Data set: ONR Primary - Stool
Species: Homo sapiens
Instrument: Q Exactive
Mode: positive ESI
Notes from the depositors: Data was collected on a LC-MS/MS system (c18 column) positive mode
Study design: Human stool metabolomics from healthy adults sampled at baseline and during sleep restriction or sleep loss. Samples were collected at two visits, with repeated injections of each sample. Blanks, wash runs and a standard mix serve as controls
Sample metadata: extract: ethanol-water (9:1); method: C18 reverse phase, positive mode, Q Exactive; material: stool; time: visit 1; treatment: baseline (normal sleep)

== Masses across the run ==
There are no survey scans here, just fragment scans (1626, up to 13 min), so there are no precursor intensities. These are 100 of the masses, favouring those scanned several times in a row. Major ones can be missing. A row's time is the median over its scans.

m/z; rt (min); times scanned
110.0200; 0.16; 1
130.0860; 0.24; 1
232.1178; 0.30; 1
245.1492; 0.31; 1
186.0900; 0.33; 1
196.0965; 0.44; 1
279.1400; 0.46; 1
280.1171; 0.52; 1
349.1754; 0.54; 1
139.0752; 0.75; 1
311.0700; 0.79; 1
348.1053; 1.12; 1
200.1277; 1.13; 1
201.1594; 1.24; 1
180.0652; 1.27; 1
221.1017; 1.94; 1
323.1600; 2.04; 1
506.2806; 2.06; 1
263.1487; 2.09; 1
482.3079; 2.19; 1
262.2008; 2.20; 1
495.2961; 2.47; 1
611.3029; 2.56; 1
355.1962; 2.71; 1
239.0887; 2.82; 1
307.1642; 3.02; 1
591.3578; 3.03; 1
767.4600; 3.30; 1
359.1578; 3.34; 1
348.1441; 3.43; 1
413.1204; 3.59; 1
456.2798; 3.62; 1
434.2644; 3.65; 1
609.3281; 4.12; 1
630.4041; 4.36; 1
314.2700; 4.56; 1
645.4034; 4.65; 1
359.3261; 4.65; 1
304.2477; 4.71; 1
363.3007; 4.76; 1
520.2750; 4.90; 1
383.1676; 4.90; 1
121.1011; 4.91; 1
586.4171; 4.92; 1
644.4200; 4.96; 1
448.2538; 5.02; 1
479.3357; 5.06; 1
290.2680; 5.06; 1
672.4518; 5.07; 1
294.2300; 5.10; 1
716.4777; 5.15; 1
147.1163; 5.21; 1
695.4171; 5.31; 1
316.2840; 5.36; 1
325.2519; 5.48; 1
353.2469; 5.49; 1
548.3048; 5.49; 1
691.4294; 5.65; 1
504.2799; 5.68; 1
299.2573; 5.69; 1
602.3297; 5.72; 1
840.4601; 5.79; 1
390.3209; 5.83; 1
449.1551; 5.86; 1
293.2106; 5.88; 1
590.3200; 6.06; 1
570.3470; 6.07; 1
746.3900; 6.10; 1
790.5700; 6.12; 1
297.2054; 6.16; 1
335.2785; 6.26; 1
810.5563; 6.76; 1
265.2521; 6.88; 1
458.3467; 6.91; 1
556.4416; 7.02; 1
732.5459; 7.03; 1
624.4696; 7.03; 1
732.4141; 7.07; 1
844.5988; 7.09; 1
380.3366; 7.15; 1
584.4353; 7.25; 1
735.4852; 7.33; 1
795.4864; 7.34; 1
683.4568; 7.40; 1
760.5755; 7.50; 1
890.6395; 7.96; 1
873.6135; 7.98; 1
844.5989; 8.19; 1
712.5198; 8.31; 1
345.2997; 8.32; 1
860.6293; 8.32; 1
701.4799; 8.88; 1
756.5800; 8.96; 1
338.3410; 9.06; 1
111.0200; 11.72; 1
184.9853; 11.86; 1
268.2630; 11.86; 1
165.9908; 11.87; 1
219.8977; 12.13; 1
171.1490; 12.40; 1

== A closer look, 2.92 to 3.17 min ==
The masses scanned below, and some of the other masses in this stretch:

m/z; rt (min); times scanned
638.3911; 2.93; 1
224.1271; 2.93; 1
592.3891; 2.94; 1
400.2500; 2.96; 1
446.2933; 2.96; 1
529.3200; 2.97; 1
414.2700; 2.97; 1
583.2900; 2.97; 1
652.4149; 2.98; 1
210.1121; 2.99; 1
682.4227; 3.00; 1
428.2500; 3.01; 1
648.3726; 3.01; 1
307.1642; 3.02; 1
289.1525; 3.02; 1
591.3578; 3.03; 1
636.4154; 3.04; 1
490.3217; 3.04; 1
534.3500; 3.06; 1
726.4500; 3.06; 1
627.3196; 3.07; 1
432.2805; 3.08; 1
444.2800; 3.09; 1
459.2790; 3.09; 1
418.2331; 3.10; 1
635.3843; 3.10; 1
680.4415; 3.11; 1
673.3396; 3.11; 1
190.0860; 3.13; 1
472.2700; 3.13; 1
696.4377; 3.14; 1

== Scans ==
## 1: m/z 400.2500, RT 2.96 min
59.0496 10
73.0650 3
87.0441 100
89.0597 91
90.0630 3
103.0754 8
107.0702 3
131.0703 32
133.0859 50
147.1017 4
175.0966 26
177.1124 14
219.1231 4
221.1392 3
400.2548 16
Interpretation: Small ions: 131.0703 C6H11O3+, 103.0754 C5H11O2+, 89.0597 C4H9O2+, 87.0441 C4H7O2+, 59.0496 C3H7O+. No confident formula. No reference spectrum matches.

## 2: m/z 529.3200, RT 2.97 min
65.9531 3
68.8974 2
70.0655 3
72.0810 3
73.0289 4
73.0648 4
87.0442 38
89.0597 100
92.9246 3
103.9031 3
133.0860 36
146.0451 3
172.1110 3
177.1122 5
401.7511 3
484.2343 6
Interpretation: The ion is C24H49O12+.
Possible structures (probability): dodecaethylene glycol, OCCOCCOCCOCCOCCOCCOCCOCCOCCOCCOCCOCCO as [M+H-H2O]+: 0.25; C=COCCOCCOCCOCCOCCOCCOCCOCCOCCOCCOCCO as [M+H]+: 0.23; CCOCCOCCOCCOCCOCCOCCOCCOCCOCCOCCC(=O)OC as [M+H]+: 0.09; 18-Crown-6, C1COCCOCCOCCOCCOCCO1 as [2M+H]+: 0.04; C1COCCOCCOCCOCCOCCOCCOCCOCCOCCOCCOCCO1 as [M+H]+: 0.03; other: 0.36
Peak formulas, by exact mass: 73.0648 C4H9O+; 87.0442 C4H7O2+; 89.0597 C4H9O2+; 177.1122 C8H17O4+

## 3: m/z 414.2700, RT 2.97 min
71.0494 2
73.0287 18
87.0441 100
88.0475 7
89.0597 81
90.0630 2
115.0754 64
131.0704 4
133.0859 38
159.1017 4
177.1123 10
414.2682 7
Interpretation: Ion C18H40NO9+, likely [M+NH4]+ of C18H36O9; structure open.
Possible structures for C18H36O9 [M+NH4]+ (probability): C=COCCOCCOCCOCCOCCOCCOCCOCCO: 0.46; CCCC(=O)OCCOCCOCCOCCOCCOCCOCCO: 0.05; 1,4,7,10,13,16,19,22,25-nonaoxacycloheptacosane, C1COCCOCCOCCOCCOCCOCCOCCOCCO1: 0.03; other: 0.46
Peak formulas, by exact mass: 73.0287 C3H5O2+; 87.0441 C4H7O2+; 89.0597 C4H9O2+; 115.0754 C6H11O2+; 159.1017 C8H15O3+; 177.1123 C8H17O4+; 414.2682 C18H40NO9+ precursor

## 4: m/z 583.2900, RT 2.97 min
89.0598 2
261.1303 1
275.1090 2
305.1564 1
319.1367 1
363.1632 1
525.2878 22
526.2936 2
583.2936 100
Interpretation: Candidate ion formulas, none certain: C28H48NaO9S+, score 0.60. The first would be C28H48O9S as [M+Na]+. If C28H48NaO9S+: assigned ions: 525.2878 C28H45O7S+, 363.1632 C14H28NaO9+, 89.0598 C4H9O2+. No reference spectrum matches.

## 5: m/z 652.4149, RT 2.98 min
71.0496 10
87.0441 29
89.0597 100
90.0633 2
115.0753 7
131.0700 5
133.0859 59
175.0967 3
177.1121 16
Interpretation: Small ions: 131.0700 C6H11O3+, 115.0753 C6H11O2+, 89.0597 C4H9O2+, 87.0441 C4H7O2+, 71.0496 C4H7O+. No confident formula. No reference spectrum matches.

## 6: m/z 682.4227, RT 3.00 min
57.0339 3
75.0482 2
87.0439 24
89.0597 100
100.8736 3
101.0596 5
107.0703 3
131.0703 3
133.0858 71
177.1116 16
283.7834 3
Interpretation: Ion C29H64NO16+, likely [M+NH4]+ of C29H60O16; structure open.
Possible structures for C29H60O16 [M+NH4]+ (probability): OCCOCCOCCOCCOCCOCCOCCOCC(O)COCCOCCOCCOCCOCCOCCO (in silico): 0.09; COC(O)COCCOCCOCCOCCOCCOCCOCCOCCOCCOCCOCCOCCOCCO: 0.05; OCCOCCOCCOCCOCCOCCOCC(O)CC(O)COCCOCCOCCOCCOCCOCCO (in silico): 0.03; other: 0.83
Peak formulas, by exact mass: 87.0439 C4H7O2+; 89.0597 C4H9O2+; 101.0596 C5H9O2+; 177.1116 C8H17O4+

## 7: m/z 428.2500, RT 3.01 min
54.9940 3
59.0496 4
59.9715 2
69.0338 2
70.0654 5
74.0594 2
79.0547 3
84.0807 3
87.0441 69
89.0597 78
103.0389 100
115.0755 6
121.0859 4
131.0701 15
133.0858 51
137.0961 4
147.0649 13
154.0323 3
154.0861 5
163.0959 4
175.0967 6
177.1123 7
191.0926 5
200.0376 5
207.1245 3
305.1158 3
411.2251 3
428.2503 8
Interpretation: Ion C18H38NO10+, likely [M+NH4]+ of C18H34O10; structure open.
Possible structures for C18H34O10 [M+NH4]+ (probability): O=C1COCCOCCOCCOCCOCCOCCOCCOCCO1 (in silico): 0.19; other: 0.81
Peak formulas, by exact mass: 59.0496 C3H7O+; 87.0441 C4H7O2+; 89.0597 C4H9O2+; 103.0389 C4H7O3+; 115.0755 C6H11O2+; 121.0859 C5H13O3+; 131.0701 C6H11O3+; 137.0961 C9H13O+; 147.0649 C6H11O4+; 154.0861 C8H12NO2+; 175.0967 C8H15O4+; 177.1123 C8H17O4+; 428.2503 C18H38NO10+ precursor

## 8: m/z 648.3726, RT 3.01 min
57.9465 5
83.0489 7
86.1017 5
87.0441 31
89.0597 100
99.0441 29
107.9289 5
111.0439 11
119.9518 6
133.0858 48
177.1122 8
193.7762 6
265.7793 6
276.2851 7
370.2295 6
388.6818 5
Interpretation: Candidate ion formulas, none certain: C35H54NO10+, score 0.64. The first would be C35H50O10 as [M+NH4]+. If C35H54NO10+: assigned ions: 111.0439 C6H7O2+, 99.0441 C5H7O2+, 87.0441 C4H7O2+, 83.0489 C5H7O+. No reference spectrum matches.

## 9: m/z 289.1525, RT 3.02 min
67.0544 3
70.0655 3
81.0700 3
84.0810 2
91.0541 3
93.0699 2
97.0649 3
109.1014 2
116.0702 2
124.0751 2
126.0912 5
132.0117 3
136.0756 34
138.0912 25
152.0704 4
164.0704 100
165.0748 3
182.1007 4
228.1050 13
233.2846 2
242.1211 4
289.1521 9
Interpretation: Small ions: 138.0912 C8H12NO+, 136.0756 C8H10NO+. No confident formula. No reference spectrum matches.

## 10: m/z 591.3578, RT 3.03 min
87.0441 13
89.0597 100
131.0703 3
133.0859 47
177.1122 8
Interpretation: Neutral formula C26H54O14 ([M+H]+); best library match HO-PEG13-OH, SMILES OCCOCCOCCOCCOCCOCCOCCOCCOCCOCCOCCOCCOCCO.
Peak formulas, by exact mass: 87.0441 C4H7O2+; 89.0597 C4H9O2+ from *CCOCCO; 131.0703 C6H11O3+; 177.1122 C8H17O4+ from *CCOCCOCCOCCO

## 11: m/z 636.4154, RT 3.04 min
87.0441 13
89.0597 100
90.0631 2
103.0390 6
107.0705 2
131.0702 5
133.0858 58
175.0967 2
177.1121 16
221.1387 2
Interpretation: Ion C28H62NO14+, likely [M+NH4]+ of C28H58O14; structure open.
Possible structures for C28H58O14 [M+NH4]+ (probability): CCOCCOCCOCCOCCOCCOCCOCCOCCOCCOCCOCCOCCOCCO: 0.19; OCCOCCOCCOCCOCCOCCOCCCCOCCOCCOCCOCCOCCOCCO (in silico): 0.13; other: 0.68
Peak formulas, by exact mass: 87.0441 C4H7O2+; 89.0597 C4H9O2+; 103.0390 C4H7O3+; 131.0702 C6H11O3+; 177.1121 C8H17O4+

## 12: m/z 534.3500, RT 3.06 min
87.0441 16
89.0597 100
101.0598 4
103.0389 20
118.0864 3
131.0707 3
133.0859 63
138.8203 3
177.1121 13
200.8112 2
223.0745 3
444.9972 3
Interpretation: Ion C23H52NO12+, likely [M+NH4]+ of C23H48O12; structure open.
Peak formulas, by exact mass: 87.0441 C4H7O2+; 89.0597 C4H9O2+; 103.0389 C4H7O3+; 177.1121 C8H17O4+

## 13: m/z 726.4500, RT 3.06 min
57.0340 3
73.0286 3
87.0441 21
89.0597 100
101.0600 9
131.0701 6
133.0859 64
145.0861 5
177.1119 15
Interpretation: Ion C31H68NO17+, likely [M+NH4]+ of C31H64O17; structure open.
Possible structures for C31H64O17 [M+NH4]+ (probability): OCCOCCOCCOCCOCCOCCOCCOCC(O)COCCOCCOCCOCCOCCOCCOCCO (in silico): 0.07; OCCOCCOCCOCCOCCOCCOCCOCCOCC(O)COCCOCCOCCOCCOCCOCCO (in silico): 0.03; other: 0.90
Peak formulas, by exact mass: 87.0441 C4H7O2+; 89.0597 C4H9O2+; 101.0600 C5H9O2+; 131.0701 C6H11O3+; 145.0861 C7H13O3+; 177.1119 C8H17O4+

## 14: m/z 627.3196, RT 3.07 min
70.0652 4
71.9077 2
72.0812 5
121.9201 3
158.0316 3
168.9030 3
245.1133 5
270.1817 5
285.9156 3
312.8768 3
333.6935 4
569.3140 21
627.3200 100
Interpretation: Small ions: 72.0812 C4H10N+, 70.0652 C4H8N+. No confident formula. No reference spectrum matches.

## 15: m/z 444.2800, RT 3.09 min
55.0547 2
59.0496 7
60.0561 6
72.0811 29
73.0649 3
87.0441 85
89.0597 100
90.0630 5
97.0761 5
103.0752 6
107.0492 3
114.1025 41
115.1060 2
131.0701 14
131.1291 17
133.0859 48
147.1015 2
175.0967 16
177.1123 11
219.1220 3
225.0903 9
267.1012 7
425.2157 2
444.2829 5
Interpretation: The ion is C19H42NO10+.
Peak formulas, by exact mass: 59.0496 C3H7O+; 87.0441 C4H7O2+; 89.0597 C4H9O2+; 103.0752 C5H11O2+; 131.0701 C6H11O3+; 175.0967 C8H15O4+; 177.1123 C8H17O4+; 225.0903 C15H13O2+; 444.2829 C19H42NO10+ precursor

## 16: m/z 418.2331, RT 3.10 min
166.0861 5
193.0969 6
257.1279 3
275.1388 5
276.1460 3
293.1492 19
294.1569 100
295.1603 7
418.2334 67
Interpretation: Candidate ion formulas, none certain: C22H32N3O5+, score 0.73. The first would be C22H31N3O5 as [M+H]+. If C22H32N3O5+: fragments: 293.1492 C15H21N2O4+, 275.1388 C15H19N2O3+, 193.0969 C10H13N2O2+, 166.0861 C9H12NO2+. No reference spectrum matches.

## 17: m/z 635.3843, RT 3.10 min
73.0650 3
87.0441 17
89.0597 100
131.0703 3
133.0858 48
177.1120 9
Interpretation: [M+H]+ of C28H58O15; probably HO-PEG14-OH, OCCOCCOCCOCCOCCOCCOCCOCCOCCOCCOCCOCCOCCOCCO or a near isomer. Likely class: Organooxygen compounds.
Possible structures for C28H58O15 [M+H]+ (probability): HO-PEG14-OH, OCCOCCOCCOCCOCCOCCOCCOCCOCCOCCOCCOCCOCCOCCO: 0.42; other: 0.58
Peak formulas, by exact mass: 87.0441 C4H7O2+; 89.0597 C4H9O2+; 177.1120 C8H17O4+

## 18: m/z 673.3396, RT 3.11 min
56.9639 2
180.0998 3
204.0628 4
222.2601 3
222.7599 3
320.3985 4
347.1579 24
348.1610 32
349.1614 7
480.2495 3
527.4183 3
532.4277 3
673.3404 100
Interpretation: Comes out with scan 17, and the two masses fit one molecule, C28H58O15, as [M+H]+ there and [M+K]+ here. That would make the ion C28H58KO15+.

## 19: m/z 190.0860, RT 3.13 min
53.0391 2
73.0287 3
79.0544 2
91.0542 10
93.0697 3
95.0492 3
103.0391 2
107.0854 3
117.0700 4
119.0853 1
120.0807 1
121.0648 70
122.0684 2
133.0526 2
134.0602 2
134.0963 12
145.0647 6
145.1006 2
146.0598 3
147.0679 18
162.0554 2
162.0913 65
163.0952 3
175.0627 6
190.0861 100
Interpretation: The ion is C11H12NO2+.
Peak formulas, by exact mass: 91.0542 C7H7+ (C4H5NO2 lost); 95.0492 C6H7O+ (C5H5NO lost); 117.0700 C9H9+ (C2H3NO2 lost); 121.0648 C8H9O+ (C3H3NO lost); 134.0963 C9H12N+ (C2O2 lost); 145.0647 C10H9O+ (CH3NO lost); 147.0679 C9H9NO+•; 162.0913 C10H12NO+ (CO lost); 190.0861 C11H12NO2+ precursor

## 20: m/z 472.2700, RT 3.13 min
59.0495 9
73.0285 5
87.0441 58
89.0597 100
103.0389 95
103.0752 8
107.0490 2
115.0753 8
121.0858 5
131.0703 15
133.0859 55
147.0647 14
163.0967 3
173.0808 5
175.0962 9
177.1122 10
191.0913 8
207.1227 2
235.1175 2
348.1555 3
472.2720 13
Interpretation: Small ions: 173.0808 C8H13O4+, 131.0703 C6H11O3+, 121.0858 C5H13O3+, 115.0753 C6H11O2+, 103.0752 C5H11O2+, 103.0389 C4H7O3+, 89.0597 C4H9O2+, 87.0441 C4H7O2+, 73.0285 C3H5O2+, 59.0495 C3H7O+. Candidate ion formulas, none certain: C27H38NO6+, score 0.32. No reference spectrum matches.

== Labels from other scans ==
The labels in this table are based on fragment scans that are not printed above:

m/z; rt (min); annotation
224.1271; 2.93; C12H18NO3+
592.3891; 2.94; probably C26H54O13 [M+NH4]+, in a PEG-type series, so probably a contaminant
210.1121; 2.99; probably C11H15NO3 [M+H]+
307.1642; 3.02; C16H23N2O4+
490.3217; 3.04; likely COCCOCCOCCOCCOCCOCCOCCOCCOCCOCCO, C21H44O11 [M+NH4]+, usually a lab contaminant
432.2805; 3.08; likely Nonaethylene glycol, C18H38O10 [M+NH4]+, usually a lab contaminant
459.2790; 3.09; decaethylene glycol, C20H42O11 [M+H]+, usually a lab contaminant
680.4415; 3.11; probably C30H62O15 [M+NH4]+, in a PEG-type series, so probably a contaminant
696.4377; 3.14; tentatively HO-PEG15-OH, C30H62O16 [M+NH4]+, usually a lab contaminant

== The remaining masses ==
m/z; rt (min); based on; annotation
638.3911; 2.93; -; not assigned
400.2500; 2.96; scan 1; not assigned
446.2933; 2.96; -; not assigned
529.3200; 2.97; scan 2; C24H49O12+
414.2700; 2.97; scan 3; probably C18H36O9 [M+NH4]+
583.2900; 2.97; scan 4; not assigned
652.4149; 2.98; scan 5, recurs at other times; not assigned (perhaps background, or a peak's tail)
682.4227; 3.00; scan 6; probably C29H60O16 [M+NH4]+
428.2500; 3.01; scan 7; probably C18H34O10 [M+NH4]+
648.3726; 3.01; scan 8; not assigned
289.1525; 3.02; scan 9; not assigned
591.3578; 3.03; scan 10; putatively HO-PEG13-OH, C26H54O14 [M+H]+, usually a lab contaminant
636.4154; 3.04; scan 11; probably C28H58O14 [M+NH4]+, in a PEG-type series, so probably a contaminant
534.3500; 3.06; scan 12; probably C23H48O12 [M+NH4]+
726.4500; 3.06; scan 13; probably C31H64O17 [M+NH4]+
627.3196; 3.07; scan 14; not assigned
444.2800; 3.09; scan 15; C19H42NO10+
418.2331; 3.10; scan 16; not assigned
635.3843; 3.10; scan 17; likely HO-PEG14-OH or an isomer, C28H58O15 [M+H]+, usually a lab contaminant
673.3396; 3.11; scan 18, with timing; probably [M+K]+ of the molecule that gives 635.3843 (likely HO-PEG14-OH or an isomer), usually a lab contaminant
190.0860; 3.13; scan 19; C11H12NO2+
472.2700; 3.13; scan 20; not assigned

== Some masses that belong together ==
- At 3.10 min, 2 masses probably come from one molecule, likely HO-PEG14-OH or an isomer (C28H58O15), usually a lab contaminant: 635.3843 [M+H]+ and 673.3396 [M+K]+.